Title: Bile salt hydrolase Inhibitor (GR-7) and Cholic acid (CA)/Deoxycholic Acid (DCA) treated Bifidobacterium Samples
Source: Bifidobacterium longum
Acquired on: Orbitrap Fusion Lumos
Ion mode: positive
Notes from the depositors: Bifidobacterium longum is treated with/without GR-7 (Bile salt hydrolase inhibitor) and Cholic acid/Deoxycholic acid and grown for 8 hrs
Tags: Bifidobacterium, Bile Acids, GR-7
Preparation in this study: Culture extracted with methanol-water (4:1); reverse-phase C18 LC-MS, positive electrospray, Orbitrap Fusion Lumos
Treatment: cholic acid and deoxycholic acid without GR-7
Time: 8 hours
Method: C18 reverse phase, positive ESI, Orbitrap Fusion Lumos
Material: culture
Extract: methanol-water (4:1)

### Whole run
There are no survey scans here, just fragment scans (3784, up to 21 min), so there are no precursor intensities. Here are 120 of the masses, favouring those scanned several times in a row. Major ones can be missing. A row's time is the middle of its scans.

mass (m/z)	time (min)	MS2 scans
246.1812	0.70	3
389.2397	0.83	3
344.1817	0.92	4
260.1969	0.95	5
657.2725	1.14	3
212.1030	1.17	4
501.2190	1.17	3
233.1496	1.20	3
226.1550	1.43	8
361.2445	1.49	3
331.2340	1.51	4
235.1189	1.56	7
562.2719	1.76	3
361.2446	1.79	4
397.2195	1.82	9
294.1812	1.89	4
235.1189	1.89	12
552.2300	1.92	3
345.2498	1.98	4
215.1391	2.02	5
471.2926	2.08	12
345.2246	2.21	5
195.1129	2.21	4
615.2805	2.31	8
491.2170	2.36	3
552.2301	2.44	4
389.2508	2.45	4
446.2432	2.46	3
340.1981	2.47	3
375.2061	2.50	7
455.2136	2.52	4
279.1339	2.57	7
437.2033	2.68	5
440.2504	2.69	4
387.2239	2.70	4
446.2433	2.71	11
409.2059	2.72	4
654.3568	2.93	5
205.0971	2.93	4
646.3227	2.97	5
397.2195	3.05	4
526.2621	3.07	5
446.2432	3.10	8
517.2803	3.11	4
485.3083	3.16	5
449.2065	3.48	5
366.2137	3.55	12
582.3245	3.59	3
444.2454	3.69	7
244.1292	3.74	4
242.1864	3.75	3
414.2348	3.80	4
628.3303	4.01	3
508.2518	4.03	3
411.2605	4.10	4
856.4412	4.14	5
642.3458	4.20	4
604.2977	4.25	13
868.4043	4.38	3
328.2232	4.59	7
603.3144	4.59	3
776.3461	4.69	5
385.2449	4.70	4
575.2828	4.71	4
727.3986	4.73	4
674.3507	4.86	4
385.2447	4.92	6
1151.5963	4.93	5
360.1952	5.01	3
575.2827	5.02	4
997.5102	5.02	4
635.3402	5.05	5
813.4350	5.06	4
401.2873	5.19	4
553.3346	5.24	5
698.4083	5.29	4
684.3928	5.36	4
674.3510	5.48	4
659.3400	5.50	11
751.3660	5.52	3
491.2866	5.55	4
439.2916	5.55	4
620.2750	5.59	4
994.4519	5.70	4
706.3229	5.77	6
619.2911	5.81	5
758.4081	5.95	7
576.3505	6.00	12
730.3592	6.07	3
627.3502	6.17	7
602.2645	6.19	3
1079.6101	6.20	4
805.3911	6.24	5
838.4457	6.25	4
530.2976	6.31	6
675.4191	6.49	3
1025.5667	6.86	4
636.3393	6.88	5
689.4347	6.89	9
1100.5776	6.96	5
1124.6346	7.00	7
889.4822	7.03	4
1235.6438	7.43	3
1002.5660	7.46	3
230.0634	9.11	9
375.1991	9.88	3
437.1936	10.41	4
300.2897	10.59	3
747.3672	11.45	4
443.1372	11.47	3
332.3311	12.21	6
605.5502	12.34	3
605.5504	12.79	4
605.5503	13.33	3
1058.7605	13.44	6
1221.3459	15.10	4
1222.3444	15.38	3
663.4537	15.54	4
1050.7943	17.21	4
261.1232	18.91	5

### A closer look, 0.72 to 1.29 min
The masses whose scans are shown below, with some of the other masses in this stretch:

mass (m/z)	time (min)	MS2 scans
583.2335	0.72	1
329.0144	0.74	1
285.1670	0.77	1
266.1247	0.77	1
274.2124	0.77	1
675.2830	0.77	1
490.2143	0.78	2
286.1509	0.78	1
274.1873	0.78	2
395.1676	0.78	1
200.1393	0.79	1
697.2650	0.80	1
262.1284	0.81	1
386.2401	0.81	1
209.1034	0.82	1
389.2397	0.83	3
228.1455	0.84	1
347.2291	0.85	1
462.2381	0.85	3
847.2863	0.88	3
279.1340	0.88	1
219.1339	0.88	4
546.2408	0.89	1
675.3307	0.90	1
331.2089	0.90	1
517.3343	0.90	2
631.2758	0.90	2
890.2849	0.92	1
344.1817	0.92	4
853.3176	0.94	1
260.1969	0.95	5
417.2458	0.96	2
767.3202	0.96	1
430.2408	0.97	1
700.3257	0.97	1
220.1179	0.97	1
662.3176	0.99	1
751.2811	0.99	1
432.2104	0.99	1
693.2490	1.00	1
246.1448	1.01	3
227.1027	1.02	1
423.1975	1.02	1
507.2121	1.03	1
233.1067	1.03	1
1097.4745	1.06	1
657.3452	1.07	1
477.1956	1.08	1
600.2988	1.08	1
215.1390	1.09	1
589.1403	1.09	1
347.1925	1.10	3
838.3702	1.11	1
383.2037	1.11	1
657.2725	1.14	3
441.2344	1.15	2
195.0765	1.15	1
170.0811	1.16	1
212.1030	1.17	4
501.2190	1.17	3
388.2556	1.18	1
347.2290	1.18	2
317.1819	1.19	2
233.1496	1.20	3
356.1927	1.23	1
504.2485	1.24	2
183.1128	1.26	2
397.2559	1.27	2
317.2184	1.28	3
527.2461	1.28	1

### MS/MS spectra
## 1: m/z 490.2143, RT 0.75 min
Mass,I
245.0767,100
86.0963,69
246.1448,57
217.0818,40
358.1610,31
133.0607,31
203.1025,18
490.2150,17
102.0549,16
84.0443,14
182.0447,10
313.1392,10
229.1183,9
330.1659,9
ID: Likely magnesium adduct ion: MgC18H34N4O10+. Estimated probability 0.54.

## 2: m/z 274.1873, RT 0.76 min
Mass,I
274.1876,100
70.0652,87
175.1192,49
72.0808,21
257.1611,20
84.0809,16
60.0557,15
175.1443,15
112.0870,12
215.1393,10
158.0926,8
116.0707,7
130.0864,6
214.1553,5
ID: Ion C11H24N5O3+, likely [M+H]+ of C11H23N5O3; structure open. Estimated probability 0.98.
Structure candidates for C11H23N5O3 [M+H]+, most likely first: Arg-Val, CC(C)C(NC(=O)C(N)CCCNC(=N)N)C(=O)O 0.20; not listed 0.80
Assigned peaks: 274.1876 precursor; 257.1611 C11H21N4O3+ (loss of NH3); 215.1393 C10H19N2O3+ (loss of CH5N3); 214.1553 C10H20N3O2+ (loss of CH4N2O); 175.1443 C8H19N2O2+ (loss of C3H5N3O); 175.1192 C6H15N4O2+ (loss of C5H9NO); 158.0926 C6H12N3O2+ (loss of C5H12N2O); 130.0864 C6H12NO2+ (loss of C5H12N4O); 116.0707 C5H10NO2+ (loss of C6H14N4O); 112.0870 C5H10N3+ (loss of C6H14N2O3); 84.0809 C5H10N+ (loss of C6H14N4O3); 72.0808 C4H10N+; 70.0652 C4H8N+

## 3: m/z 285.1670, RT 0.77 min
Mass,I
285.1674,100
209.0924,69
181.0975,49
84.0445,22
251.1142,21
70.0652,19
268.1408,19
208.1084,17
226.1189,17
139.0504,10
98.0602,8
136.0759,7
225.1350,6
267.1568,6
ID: Ion C11H21N6O3+, likely [M+H]+ of C11H20N6O3; structure open. Estimated probability 0.85. Likely class: Carboxylic acids and derivatives.
Structure candidates for C11H20N6O3 [M+H]+, most likely first: N=C(N)NCCCC1NC(=O)C(CCC(N)=O)NC1=O (in silico) 0.14; not listed 0.86
Assigned peaks: 285.1674 precursor; 268.1408 C11H18N5O3+ (loss of NH3); 267.1568 C11H19N6O2+ (loss of H2O); 226.1189 C10H16N3O3+ (loss of CH5N3); 225.1350 C10H17N4O2+ (loss of CH4N2O); 208.1084 C10H14N3O2+ (loss of CH7N3O); 181.0975 C9H13N2O2+ (loss of C2H8N4O); 139.0504 C6H7N2O2+ (loss of C5H14N4O); 136.0759 C8H10NO+ (loss of C3H11N5O2); 98.0602 C5H8NO+ (loss of C6H13N5O2); 84.0445 C4H6NO+; 70.0652 C4H8N+

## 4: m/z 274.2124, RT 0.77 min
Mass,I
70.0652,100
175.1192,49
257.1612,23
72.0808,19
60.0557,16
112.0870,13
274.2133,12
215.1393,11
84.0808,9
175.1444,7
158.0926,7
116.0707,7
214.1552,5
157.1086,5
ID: Ion formula probably C13H28N3O3+. The call may need more than this one scan. Estimated probability 0.81.
Structure candidates for C13H27N3O3 [M+H]+, most likely first: CC(C)C(NC(=O)C(N)CCCCN(C)C)C(=O)O (in silico) 0.14; not listed 0.86
Assigned peaks: 274.2133 precursor; 215.1393 C10H19N2O3+ (loss of C3H9N); 214.1552 C10H20N3O2+ (loss of C3H8O); 175.1444 C8H19N2O2+ (loss of C5H9NO); 158.0926 C6H12N3O2+ (loss of C7H16O); 116.0707 C5H10NO2+ (loss of C8H18N2O); 112.0870 C5H10N3+ (loss of C8H18O3); 84.0808 C5H10N+ (loss of C8H18N2O3); 72.0808 C4H10N+; 70.0652 C4H8N+

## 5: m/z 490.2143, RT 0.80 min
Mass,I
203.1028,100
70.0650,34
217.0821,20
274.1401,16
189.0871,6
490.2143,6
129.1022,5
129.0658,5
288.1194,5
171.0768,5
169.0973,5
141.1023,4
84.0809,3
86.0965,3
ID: Ion C19H32N5O10+, likely [M+H]+ of C19H31N5O10; structure open. Estimated probability 0.99. Likely class: Polypeptides.
Assigned peaks: 490.2143 precursor; 288.1194 C11H18N3O6+; 274.1401 C11H20N3O5+; 217.0821 C8H13N2O5+; 203.1028 C8H15N2O4+; 189.0871 C7H13N2O4+; 171.0768 C7H11N2O3+; 169.0973 C8H13N2O2+; 141.1023 C7H13N2O+; 129.1022 C6H13N2O+; 129.0658 C5H9N2O2+; 70.0650 C4H8N+

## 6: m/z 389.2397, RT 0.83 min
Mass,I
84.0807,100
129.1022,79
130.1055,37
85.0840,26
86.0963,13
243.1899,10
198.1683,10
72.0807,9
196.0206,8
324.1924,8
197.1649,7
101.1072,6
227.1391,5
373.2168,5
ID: Ion C17H33N4O6+, likely [M+H]+ of C17H32N4O6; structure open. Estimated probability 0.95.
Structure candidates for C17H32N4O6 [M+H]+, most likely first: Lys-Ile-Glu, CCC(C)C(NC(=O)C(N)CCCCN)C(=O)NC(CCC(=O)O)C(=O)O 0.16; Lys-Leu-Glu, CC(C)CC(NC(=O)C(N)CCCCN)C(=O)NC(CCC(=O)O)C(=O)O 0.06; not listed 0.78
Assigned peaks: 324.1924 C16H26N3O4+; 227.1391 C11H19N2O3+ (loss of C6H14N2O3); 197.1649 C11H21N2O+ (loss of C6H12N2O5); 129.1022 C6H13N2O+; 101.1072 C5H13N2+; 86.0963 C5H12N+; 84.0807 C5H10N+; 72.0807 C4H10N+

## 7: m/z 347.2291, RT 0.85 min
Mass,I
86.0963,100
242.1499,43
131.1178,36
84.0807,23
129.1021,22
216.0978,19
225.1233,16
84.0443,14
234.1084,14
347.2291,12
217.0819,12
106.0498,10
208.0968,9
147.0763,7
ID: Ion C15H31N4O5+, likely [M+H]+ of C15H30N4O5; structure open. Estimated probability 0.92. Likely class: Carboxylic acids and derivatives.
Assigned peaks: 347.2291 precursor; 242.1499 C11H20N3O3+ (loss of C4H11NO2); 234.1084 C8H16N3O5+ (loss of C7H15N); 217.0819 C8H13N2O5+ (loss of C7H18N2); 216.0978 C8H14N3O4+ (loss of C7H17NO); 147.0763 C5H11N2O3+; 131.1178 C6H15N2O+; 129.1021 C6H13N2O+; 106.0498 C3H8NO3+; 86.0963 C5H12N+; 84.0807 C5H10N+; 84.0443 C4H6NO+

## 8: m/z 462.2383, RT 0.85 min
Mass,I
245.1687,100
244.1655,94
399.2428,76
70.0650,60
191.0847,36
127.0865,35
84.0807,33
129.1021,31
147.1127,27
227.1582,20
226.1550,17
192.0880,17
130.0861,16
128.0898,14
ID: Ion C19H36N5O6S+, likely [M+H]+ of C19H35N5O6S; structure open. Estimated probability 0.93. Likely class: Polypeptides.
Assigned peaks: 245.1687 C12H25N2OS+; 244.1655 C11H22N3O3+; 227.1582 C12H23N2S+; 226.1550 C11H20N3O2+; 147.1127 C6H15N2O2+; 130.0861 C6H12NO2+; 129.1021 C6H13N2O+; 127.0865 C6H11N2O+; 84.0807 C5H10N+; 70.0650 C4H8N+

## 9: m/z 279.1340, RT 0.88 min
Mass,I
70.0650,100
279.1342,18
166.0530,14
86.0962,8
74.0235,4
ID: Ion formula probably C14H19N2O4+. Estimated probability 0.82.
Structure candidates for C14H18N2O4 [M+H]+, most likely first: prolyltyrosine, O=C(O)C(Cc1ccc(O)cc1)NC(=O)C1CCCN1 0.44; not listed 0.56
Assigned peaks: 279.1342 precursor; 166.0530 C11H6N2+•; 86.0962 C5H12N+ (loss of C9H7NO4); 70.0650 C4H8N+

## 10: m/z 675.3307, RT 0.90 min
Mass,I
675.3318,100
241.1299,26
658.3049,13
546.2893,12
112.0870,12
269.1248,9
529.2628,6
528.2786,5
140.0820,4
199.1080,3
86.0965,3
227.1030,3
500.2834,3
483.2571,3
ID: Ion C27H47N8O12+, likely [M+H]+ of C27H46N8O12; structure open. Estimated probability 0.85.
Structure candidates for C27H46N8O12 [M+H]+, most likely first: CC(C)CC(NC(=O)C(CCC(=O)O)NC(=O)C(N)CCCN=C(N)N)C(=O)NC(CCC(=O)O)C(=O)NC(CCC(=O)O)C(=O)O 0.16; CCC(C)C(NC(=O)C(CCC(=O)O)NC(=O)C(N)CCCNC(=N)N)C(=O)NC(CCC(=O)O)C(=O)NC(CCC(=O)O)C(=O)O (in silico) 0.05; not listed 0.79
Assigned peaks: 675.3318 precursor; 658.3049 C27H44N7O12+ (loss of NH3); 241.1299 C10H17N4O3+; 199.1080 C9H15N2O3+; 140.0820 C6H10N3O+; 112.0870 C5H10N3+; 86.0965 C5H12N+

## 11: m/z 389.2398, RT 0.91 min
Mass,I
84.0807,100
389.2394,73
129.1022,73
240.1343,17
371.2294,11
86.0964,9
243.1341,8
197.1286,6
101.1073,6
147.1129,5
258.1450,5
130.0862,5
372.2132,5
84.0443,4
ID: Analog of H-Lys-Leu-OH (CC(C)CC(NC(=O)C(N)CCCCN)C(=O)O); mass difference +129.0426, +C5H7NO3. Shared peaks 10, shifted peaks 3. That gives C17H32N4O6 ([M+H]+). The link is tentative.
Assigned peaks: 389.2394 precursor; 372.2132 C17H30N3O6+ (loss of NH3); 371.2294 C17H31N4O5+ (loss of H2O); 258.1450 C11H20N3O4+ (loss of C6H13NO2); 243.1341 C11H19N2O4+ (loss of C6H14N2O2); 147.1129 C6H15N2O2+; 130.0862 C6H12NO2+; 129.1022 C6H13N2O+; 101.1073 C5H13N2+; 86.0964 C5H12N+; 84.0807 C5H10N+; 84.0443 C4H6NO+

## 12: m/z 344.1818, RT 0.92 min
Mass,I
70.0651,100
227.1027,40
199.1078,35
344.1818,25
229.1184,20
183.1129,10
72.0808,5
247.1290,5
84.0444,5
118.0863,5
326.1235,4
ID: Ion C15H26N3O6+, likely [M+H]+ of C15H25N3O6; structure open. Estimated probability 0.99.
Structure candidates for C15H25N3O6 [M+H]+, most likely first: Pro-Glu-Val, CC(C)C(NC(=O)C(CCC(=O)O)NC(=O)C1CCCN1)C(=O)O 0.51; not listed 0.49
Assigned peaks: 344.1818 precursor; 247.1290 C10H19N2O5+ (loss of C5H7NO); 229.1184 C10H17N2O4+ (loss of C5H9NO2); 227.1027 C10H15N2O4+ (loss of C5H11NO2); 199.1078 C9H15N2O3+ (loss of C6H11NO3); 183.1129 C9H15N2O2+ (loss of C6H11NO4); 118.0863 C5H12NO2+; 84.0444 C4H6NO+; 72.0808 C4H10N+; 70.0651 C4H8N+

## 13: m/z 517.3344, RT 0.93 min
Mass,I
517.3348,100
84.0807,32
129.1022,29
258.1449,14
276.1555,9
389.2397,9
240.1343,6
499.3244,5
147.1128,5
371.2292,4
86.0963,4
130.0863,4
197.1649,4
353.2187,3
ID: Ion C23H45N6O7+, likely [M+H]+ of C23H44N6O7; structure open. Estimated probability 0.99.
Assigned peaks: 517.3348 precursor; 499.3244 C23H43N6O6+ (loss of H2O); 389.2397 C17H33N4O6+ (loss of C6H12N2O); 371.2292 C17H31N4O5+ (loss of C6H14N2O2); 353.2187 C17H29N4O4+ (loss of C6H16N2O3); 276.1555 C11H22N3O5+; 258.1449 C11H20N3O4+; 240.1343 C11H18N3O3+; 197.1649 C11H21N2O+; 147.1128 C6H15N2O2+; 130.0863 C6H12NO2+; 129.1022 C6H13N2O+; 86.0963 C5H12N+; 84.0807 C5H10N+

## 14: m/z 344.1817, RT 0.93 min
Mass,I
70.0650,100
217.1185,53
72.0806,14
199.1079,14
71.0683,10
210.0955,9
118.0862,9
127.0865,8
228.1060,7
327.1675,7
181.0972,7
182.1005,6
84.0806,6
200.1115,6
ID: Ion C15H26N3O6+, likely [M+H]+ of C15H25N3O6; structure open. Estimated probability 0.99.
Assigned peaks: 217.1185 C9H17N2O4+ (loss of C6H9NO2); 199.1079 C9H15N2O3+ (loss of C6H11NO3); 181.0972 C9H13N2O2+ (loss of C6H13NO4); 127.0865 C6H11N2O+; 118.0862 C5H12NO2+; 84.0806 C5H10N+; 72.0806 C4H10N+; 70.0650 C4H8N+

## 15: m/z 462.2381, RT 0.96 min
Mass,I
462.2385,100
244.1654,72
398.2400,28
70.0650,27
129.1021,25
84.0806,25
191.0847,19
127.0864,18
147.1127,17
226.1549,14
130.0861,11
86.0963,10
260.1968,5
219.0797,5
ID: Ion C19H36N5O6S+, likely [M+H]+ of C19H35N5O6S; structure open. Estimated probability 0.93.
Structure candidates for C19H35N5O6S [M+H]+, most likely first: CC(NC(=O)C(N)CCS(C)=O)C(=O)N1CCCC1C(=O)NC(CCCCN)C(=O)O (in silico) 0.13; not listed 0.87
Assigned peaks: 462.2385 precursor; 398.2400 C18H32N5O5+ (loss of CH4OS); 260.1968 C12H26N3O3+; 244.1654 C11H22N3O3+; 226.1549 C11H20N3O2+; 147.1127 C6H15N2O2+; 130.0861 C6H12NO2+; 129.1021 C6H13N2O+; 127.0864 C6H11N2O+; 86.0963 C5H12N+; 84.0806 C5H10N+; 70.0650 C4H8N+

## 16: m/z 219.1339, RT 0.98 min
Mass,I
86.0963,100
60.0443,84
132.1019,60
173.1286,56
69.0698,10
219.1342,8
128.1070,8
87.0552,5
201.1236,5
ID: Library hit: Serylleucine; C9H18N2O4; [M+H]+; CC(C)CC(NC(=O)C(N)CO)C(=O)O. Stereochemistry is not determined.
Assigned peaks: 219.1342 precursor; 201.1236 C9H17N2O3+ (loss of H2O); 173.1286 C8H17N2O2+ (loss of CH2O2); 132.1019 C6H14NO2+ (loss of C3H5NO2); 128.1070 C7H14NO+ (loss of C2H5NO3); 87.0552 C3H7N2O+ (loss of C6H12O3); 86.0963 C5H12N+ (loss of C4H7NO4); 69.0698 C5H9+ (loss of C4H10N2O4); 60.0443 C2H6NO+ (loss of C7H13NO3)

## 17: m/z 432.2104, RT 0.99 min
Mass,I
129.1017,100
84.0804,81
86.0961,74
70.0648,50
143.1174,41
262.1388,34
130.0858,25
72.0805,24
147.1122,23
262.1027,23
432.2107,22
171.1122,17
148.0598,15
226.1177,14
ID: Candidate ion formulas, none certain: C20H31N3NaO6+, score 0.29. By mass alone: 171.1122 C8H15N2O2+, 147.1122 C6H15N2O2+, 143.1174 C7H15N2O+, 130.0858 C6H12NO2+, 129.1017 C6H13N2O+, 86.0961 C5H12N+, 84.0804 C5H10N+, 72.0805 C4H10N+, 70.0648 C4H8N+. Often a marker: 86.0961 (leucine or isoleucine immonium), 84.0804 (lysine or pipecolate immonium), 70.0648 (proline immonium); isomers are possible.

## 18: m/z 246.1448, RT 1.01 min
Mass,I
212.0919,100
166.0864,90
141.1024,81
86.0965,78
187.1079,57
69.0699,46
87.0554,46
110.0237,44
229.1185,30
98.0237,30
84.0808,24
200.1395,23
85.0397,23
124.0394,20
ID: Ion C10H20N3O4+, likely [M+H]+ of C10H19N3O4; structure open. Estimated probability 0.99. Likely class: Carboxylic acids and derivatives.
Structure candidates for C10H19N3O4 [M+H]+, most likely first: Asparaginyl-Isoleucine, CCC(C)C(NC(=O)C(N)CC(N)=O)C(=O)O 0.18; Asn-Leu, CC(C)CC(NC(=O)C(N)CC(N)=O)C(=O)O 0.04; not listed 0.78
Assigned peaks: 229.1185 C10H17N2O4+ (loss of NH3); 200.1395 C9H18N3O2+ (loss of CH2O2); 187.1079 C8H15N2O3+ (loss of C2H5NO); 166.0864 C9H12NO2+; 141.1024 C7H13N2O+ (loss of C3H7NO3); 124.0394 C6H6NO2+; 110.0237 C5H4NO2+; 98.0237 C4H4NO2+ (loss of C6H16N2O2); 87.0554 C3H7N2O+ (loss of C7H13NO3); 86.0965 C5H12N+ (loss of C5H8N2O4); 85.0397 C3H5N2O+ (loss of C7H15NO3); 84.0808 C5H10N+ (loss of C5H10N2O4); 69.0699 C5H9+ (loss of C5H11N3O4)

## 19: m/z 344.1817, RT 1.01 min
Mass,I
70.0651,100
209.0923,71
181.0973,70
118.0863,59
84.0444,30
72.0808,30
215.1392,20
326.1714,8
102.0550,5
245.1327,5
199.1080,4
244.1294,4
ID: Composition C15H26N3O6+; not identified further. Estimated probability 1.00.
Assigned peaks: 326.1714 C15H24N3O5+ (loss of H2O); 215.1392 C10H19N2O3+ (loss of C5H7NO3); 209.0923 C10H13N2O3+ (loss of C5H13NO3); 199.1080 C9H15N2O3+ (loss of C6H11NO3); 181.0973 C9H13N2O2+ (loss of C6H13NO4); 118.0863 C5H12NO2+; 102.0550 C4H8NO2+; 84.0444 C4H6NO+; 72.0808 C4H10N+; 70.0651 C4H8N+

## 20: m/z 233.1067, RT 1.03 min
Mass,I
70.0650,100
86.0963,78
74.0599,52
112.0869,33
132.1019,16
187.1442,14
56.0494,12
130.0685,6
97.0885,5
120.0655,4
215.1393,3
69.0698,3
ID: Candidate ion formulas, none certain: C8H17N4O2S+, score 0.38. By mass alone: 132.1019 C6H14NO2+, 112.0869 C5H10N3+, 86.0963 C5H12N+, 74.0599 C3H8NO+, 70.0650 C4H8N+, 56.0494 C3H6N+. Often a marker: 86.0963 (leucine or isoleucine immonium), 70.0650 (proline immonium); isomers are possible.

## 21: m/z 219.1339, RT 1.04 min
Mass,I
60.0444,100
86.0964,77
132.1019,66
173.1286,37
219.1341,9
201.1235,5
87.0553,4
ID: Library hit: Serylleucine; C9H18N2O4; [M+H]+; CC(C)CC(NC(=O)C(N)CO)C(=O)O. A positional isomer or stereoisomer could give the same spectrum.
Assigned peaks: 219.1341 precursor; 201.1235 C9H17N2O3+ (loss of H2O); 173.1286 C8H17N2O2+ (loss of CH2O2); 132.1019 C6H14NO2+ (loss of C3H5NO2); 87.0553 C3H7N2O+ (loss of C6H12O3); 86.0964 C5H12N+ (loss of C4H7NO4); 60.0444 C2H6NO+ (loss of C7H13NO3)

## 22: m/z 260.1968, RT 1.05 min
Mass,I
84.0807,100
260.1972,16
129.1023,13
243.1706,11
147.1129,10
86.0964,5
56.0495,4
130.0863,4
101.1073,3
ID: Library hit: H-Lys-Leu-OH; C12H25N3O3; [M+H]+; CC(C)CC(NC(=O)C(N)CCCCN)C(=O)O. No standard was run, so an isomer is possible.
Assigned peaks: 260.1972 precursor; 243.1706 C12H23N2O3+ (loss of NH3); 147.1129 C6H15N2O2+ (loss of C6H11NO); 130.0863 C6H12NO2+ (loss of C6H14N2O); 129.1023 C6H13N2O+ (loss of C6H13NO2); 101.1073 C5H13N2+ (loss of C7H13NO3); 86.0964 C5H12N+ (loss of C7H14N2O3); 84.0807 C5H10N+ (loss of C7H16N2O3); 56.0495 C3H6N+

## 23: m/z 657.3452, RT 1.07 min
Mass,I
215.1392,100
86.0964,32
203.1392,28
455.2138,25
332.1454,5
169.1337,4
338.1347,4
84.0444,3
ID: By mass alone: 86.0964 C5H12N+. Often a marker: 86.0964 (leucine or isoleucine immonium); isomers are possible.

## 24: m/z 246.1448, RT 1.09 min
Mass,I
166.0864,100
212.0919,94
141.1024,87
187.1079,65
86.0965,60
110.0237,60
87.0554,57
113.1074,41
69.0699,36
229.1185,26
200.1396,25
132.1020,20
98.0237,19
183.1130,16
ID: Ion C10H20N3O4+, likely [M+H]+ of C10H19N3O4; structure open. Estimated probability 1.00. Likely class: Carboxylic acids and derivatives.
Structure candidates for C10H19N3O4 [M+H]+, most likely first: Asparaginyl-Isoleucine, CCC(C)C(NC(=O)C(N)CC(N)=O)C(=O)O 0.18; Asn-Leu, CC(C)CC(NC(=O)C(N)CC(N)=O)C(=O)O 0.04; not listed 0.78
Assigned peaks: 229.1185 C10H17N2O4+ (loss of NH3); 200.1396 C9H18N3O2+ (loss of CH2O2); 187.1079 C8H15N2O3+ (loss of C2H5NO); 183.1130 C9H15N2O2+ (loss of CH5NO2); 166.0864 C9H12NO2+; 141.1024 C7H13N2O+ (loss of C3H7NO3); 132.1020 C6H14NO2+ (loss of C4H6N2O2); 113.1074 C6H13N2+ (loss of C4H7NO4); 110.0237 C5H4NO2+; 98.0237 C4H4NO2+ (loss of C6H16N2O2); 87.0554 C3H7N2O+ (loss of C7H13NO3); 86.0965 C5H12N+ (loss of C5H8N2O4); 69.0699 C5H9+ (loss of C5H11N3O4)

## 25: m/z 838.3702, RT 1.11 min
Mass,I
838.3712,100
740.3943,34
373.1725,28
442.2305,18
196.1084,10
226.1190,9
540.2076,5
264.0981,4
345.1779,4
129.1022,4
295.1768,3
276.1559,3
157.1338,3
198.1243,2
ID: Precursor loses H3PO4 to 740.3943. By mass alone: 157.1338 C8H17N2O+, 129.1022 C6H13N2O+.

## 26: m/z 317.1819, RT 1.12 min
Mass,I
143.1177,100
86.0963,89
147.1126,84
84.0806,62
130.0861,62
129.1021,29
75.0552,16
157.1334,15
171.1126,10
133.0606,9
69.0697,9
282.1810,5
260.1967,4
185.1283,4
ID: Ion C13H25N4O5+, likely [M+H]+ of C13H24N4O5; structure open. Estimated probability 0.72.
Assigned peaks: 171.1126 C8H15N2O2+ (loss of C5H10N2O3); 157.1334 C8H17N2O+ (loss of C5H8N2O4); 147.1126 C6H15N2O2+ (loss of C7H10N2O3); 143.1177 C7H15N2O+ (loss of C6H10N2O4); 133.0606 C4H9N2O3+ (loss of C9H16N2O2); 130.0861 C6H12NO2+ (loss of C7H13N3O3); 129.1021 C6H13N2O+ (loss of C7H12N2O4); 86.0963 C5H12N+; 84.0806 C5H10N+; 75.0552 C2H7N2O+; 69.0697 C5H9+

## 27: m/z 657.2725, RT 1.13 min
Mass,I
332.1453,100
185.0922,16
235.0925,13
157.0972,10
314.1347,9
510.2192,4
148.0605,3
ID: Ion C27H41N6O13+, likely [M+H]+ of C27H40N6O13; structure open. Estimated probability 0.95. Likely class: Peptidomimetics.
Structure candidates for C27H40N6O13 [M+H]+, most likely first: CC(C)C(NC(=O)C(CC(=O)O)NC(=O)C1CCC(=O)N1)C(=O)N1CCCC1C(=O)NC(CO)C(=O)NC(CCC(=O)O)C(=O)O (in silico) 0.22; not listed 0.78
Assigned peaks: 332.1453 C13H22N3O7+; 314.1347 C13H20N3O6+; 235.0925 C8H15N2O6+; 185.0922 C8H13N2O3+; 157.0972 C7H13N2O2+

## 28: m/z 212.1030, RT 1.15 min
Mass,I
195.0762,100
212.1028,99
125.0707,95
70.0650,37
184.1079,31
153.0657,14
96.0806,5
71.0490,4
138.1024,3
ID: Ion C9H14N3O3+, likely [M+H]+ of C9H13N3O3; structure open. Estimated probability 0.96.
Structure candidates for C9H13N3O3 [M+H]+, most likely first: NC(=O)CC1NC(=O)C2CCCN2C1=O (in silico) 0.12; not listed 0.88
Assigned peaks: 212.1028 precursor; 195.0762 C9H11N2O3+ (loss of NH3); 184.1079 C8H14N3O2+ (loss of CO); 153.0657 C7H9N2O2+ (loss of C2H5NO); 125.0707 C6H9N2O+ (loss of C3H5NO2); 96.0806 C6H10N+ (loss of C3H4N2O3); 70.0650 C4H8N+ (loss of C5H6N2O3)

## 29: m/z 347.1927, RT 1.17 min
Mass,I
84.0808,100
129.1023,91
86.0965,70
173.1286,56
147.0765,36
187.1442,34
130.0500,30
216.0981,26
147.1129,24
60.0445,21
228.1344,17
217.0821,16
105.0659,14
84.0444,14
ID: Ion C14H27N4O6+, likely [M+H]+ of C14H26N4O6; structure open. Estimated probability 0.95.
Assigned peaks: 228.1344 C10H18N3O3+ (loss of C4H9NO3); 217.0821 C8H13N2O5+ (loss of C6H14N2O); 216.0981 C8H14N3O4+ (loss of C6H13NO2); 187.1442 C9H19N2O2+ (loss of C5H8N2O4); 173.1286 C8H17N2O2+ (loss of C6H10N2O4); 147.1129 C6H15N2O2+; 147.0765 C5H11N2O3+; 130.0500 C5H8NO3+; 129.1023 C6H13N2O+; 105.0659 C3H9N2O2+; 86.0965 C5H12N+; 84.0808 C5H10N+; 84.0444 C4H6NO+; 60.0445 C2H6NO+

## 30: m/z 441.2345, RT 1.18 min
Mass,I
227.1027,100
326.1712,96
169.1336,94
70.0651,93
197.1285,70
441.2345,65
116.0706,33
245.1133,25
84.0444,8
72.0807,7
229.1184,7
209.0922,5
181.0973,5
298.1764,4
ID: Ion C20H33N4O7+, likely [M+H]+ of C20H32N4O7; structure open. Estimated probability 0.98.
Structure candidates for C20H32N4O7 [M+H]+, most likely first: CC(C)C(NC(=O)C1CCCN1)C(=O)NC(CCC(=O)O)C(=O)N1CCCC1C(=O)O (in silico) 0.22; not listed 0.78
Assigned peaks: 441.2345 precursor; 326.1712 C15H24N3O5+ (loss of C5H9NO2); 298.1764 C14H24N3O4+ (loss of C6H9NO3); 245.1133 C10H17N2O5+ (loss of C10H16N2O2); 229.1184 C10H17N2O4+; 227.1027 C10H15N2O4+; 209.0922 C10H13N2O3+; 197.1285 C10H17N2O2+; 181.0973 C9H13N2O2+; 169.1336 C9H17N2O+; 116.0706 C5H10NO2+; 84.0444 C4H6NO+; 72.0807 C4H10N+; 70.0651 C4H8N+

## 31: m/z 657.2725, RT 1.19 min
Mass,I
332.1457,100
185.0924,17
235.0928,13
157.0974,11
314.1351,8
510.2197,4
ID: Ion C27H41N6O13+, likely [M+H]+ of C27H40N6O13; structure open. Estimated probability 0.95. Likely class: Peptidomimetics.
Structure candidates for C27H40N6O13 [M+H]+, most likely first: CC(C)C(NC(=O)C(CC(=O)O)NC(=O)C1CCC(=O)N1)C(=O)N1CCCC1C(=O)NC(CO)C(=O)NC(CCC(=O)O)C(=O)O (in silico) 0.22; not listed 0.78
Assigned peaks: 332.1457 C13H22N3O7+; 314.1351 C13H20N3O6+; 185.0924 C8H13N2O3+; 157.0974 C7H13N2O2+

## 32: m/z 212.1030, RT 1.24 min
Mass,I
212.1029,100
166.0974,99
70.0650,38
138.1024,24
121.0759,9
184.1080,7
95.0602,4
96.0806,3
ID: Ion C9H14N3O3+, likely [M+H]+ of C9H13N3O3; structure open. Estimated probability 0.91. Likely class: Carboxylic acids and derivatives.
Assigned peaks: 212.1029 precursor; 184.1080 C8H14N3O2+ (loss of CO); 166.0974 C8H12N3O+ (loss of CH2O2); 138.1024 C7H12N3+ (loss of C2H2O3); 121.0759 C7H9N2+ (loss of C2H5NO3); 95.0602 C5H7N2+ (loss of C4H7NO3); 70.0650 C4H8N+ (loss of C5H6N2O3)

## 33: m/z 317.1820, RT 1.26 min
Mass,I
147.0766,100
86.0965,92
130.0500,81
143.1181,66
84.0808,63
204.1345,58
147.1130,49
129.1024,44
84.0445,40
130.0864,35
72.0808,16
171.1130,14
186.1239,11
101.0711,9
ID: Ion C13H25N4O5+, likely [M+H]+ of C13H24N4O5; structure open. Estimated probability 0.95.
Structure candidates for C13H24N4O5 [M+H]+, most likely first: Gly-Leu-Gln, CC(C)CC(NC(=O)CN)C(=O)NC(CCC(N)=O)C(=O)O 0.16; Gly-Ile-Gln, CCC(C)C(NC(=O)CN)C(=O)NC(CCC(N)=O)C(=O)O 0.12; not listed 0.72
Assigned peaks: 204.1345 C8H18N3O3+ (loss of C5H7NO2); 186.1239 C8H16N3O2+ (loss of C5H9NO3); 171.1130 C8H15N2O2+ (loss of C5H10N2O3); 147.1130 C6H15N2O2+ (loss of C7H10N2O3); 147.0766 C5H11N2O3+ (loss of C8H14N2O2); 143.1181 C7H15N2O+ (loss of C6H10N2O4); 130.0864 C6H12NO2+ (loss of C7H13N3O3); 130.0500 C5H8NO3+ (loss of C8H17N3O2); 129.1024 C6H13N2O+ (loss of C7H12N2O4); 101.0711 C4H9N2O+; 86.0965 C5H12N+; 84.0808 C5H10N+; 84.0445 C4H6NO+; 72.0808 C4H10N+

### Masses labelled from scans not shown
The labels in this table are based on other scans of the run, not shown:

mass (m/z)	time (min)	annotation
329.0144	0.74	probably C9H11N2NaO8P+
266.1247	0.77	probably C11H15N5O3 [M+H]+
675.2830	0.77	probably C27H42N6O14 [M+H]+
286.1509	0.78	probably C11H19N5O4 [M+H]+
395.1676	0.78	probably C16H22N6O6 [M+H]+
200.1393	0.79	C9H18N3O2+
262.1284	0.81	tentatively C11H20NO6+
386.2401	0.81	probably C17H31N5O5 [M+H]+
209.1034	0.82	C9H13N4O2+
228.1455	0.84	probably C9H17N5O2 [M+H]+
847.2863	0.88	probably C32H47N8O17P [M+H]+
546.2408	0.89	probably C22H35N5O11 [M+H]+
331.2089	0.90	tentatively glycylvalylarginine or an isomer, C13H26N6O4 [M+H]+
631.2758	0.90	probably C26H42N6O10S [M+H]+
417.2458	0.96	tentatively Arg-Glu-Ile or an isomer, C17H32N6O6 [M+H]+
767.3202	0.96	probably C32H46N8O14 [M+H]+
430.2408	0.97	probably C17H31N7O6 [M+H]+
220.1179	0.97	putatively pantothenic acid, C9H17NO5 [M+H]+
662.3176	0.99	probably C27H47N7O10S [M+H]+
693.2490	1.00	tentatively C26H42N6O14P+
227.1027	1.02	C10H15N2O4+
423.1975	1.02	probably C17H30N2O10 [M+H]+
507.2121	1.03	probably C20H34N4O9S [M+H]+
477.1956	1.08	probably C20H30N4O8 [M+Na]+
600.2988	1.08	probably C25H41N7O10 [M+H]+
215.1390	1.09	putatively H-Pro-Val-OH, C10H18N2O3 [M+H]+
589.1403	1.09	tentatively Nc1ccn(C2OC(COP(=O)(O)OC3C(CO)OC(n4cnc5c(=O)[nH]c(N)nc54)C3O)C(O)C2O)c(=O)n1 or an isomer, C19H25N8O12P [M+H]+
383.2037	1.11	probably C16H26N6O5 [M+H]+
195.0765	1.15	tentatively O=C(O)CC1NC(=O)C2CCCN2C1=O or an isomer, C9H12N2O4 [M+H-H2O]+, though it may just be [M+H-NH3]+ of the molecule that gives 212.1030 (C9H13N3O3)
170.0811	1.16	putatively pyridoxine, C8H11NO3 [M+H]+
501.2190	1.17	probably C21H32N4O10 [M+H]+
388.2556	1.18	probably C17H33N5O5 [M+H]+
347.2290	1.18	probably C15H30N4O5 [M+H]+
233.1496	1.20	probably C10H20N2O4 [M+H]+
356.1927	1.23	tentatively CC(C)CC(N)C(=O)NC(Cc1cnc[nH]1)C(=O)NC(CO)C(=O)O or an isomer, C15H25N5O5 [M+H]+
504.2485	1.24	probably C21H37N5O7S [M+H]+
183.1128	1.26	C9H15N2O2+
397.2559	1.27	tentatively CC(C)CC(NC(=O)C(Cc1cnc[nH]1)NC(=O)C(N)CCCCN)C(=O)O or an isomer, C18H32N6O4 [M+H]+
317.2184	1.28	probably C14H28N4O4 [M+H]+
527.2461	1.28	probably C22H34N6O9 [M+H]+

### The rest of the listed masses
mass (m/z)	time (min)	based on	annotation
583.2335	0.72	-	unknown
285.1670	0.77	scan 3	probably C11H20N6O3 [M+H]+
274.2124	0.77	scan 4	tentatively C13H28N3O3+
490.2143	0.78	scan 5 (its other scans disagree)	probably C19H31N5O10 [M+H]+
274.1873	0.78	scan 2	probably C11H23N5O3 [M+H]+
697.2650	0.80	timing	probably [M+Na]+ of the molecule that gives 675.2830 (C27H42N6O14)
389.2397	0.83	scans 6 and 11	probably C17H32N4O6 [M+H]+
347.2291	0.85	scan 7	probably C15H30N4O5 [M+H]+
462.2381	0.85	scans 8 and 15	probably C19H35N5O6S [M+H]+
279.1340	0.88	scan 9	tentatively C14H19N2O4+
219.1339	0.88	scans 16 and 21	putatively Serylleucine or an isomer, C9H18N2O4 [M+H]+
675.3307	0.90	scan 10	probably C27H46N8O12 [M+H]+
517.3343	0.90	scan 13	probably C23H44N6O7 [M+H]+
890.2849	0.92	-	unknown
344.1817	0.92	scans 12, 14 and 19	probably C15H25N3O6 [M+H]+
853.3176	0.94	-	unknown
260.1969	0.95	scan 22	putatively H-Lys-Leu-OH or an isomer, C12H25N3O3 [M+H]+
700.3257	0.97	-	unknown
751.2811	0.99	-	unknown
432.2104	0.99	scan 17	unknown
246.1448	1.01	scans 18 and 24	probably C10H19N3O4 [M+H]+
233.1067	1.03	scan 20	unknown
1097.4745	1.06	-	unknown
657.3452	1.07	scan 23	unknown
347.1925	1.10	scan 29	probably C14H26N4O6 [M+H]+
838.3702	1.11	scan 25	unknown
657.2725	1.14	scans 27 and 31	probably C27H40N6O13 [M+H]+
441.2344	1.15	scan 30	probably C20H32N4O7 [M+H]+
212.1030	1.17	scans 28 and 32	probably C9H13N3O3 [M+H]+
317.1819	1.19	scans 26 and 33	probably C13H24N4O5 [M+H]+

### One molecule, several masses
- At 0.77 min, 2 masses probably come from one molecule, C27H42N6O14: 675.2830 [M+H]+ and 697.2650 [M+Na]+.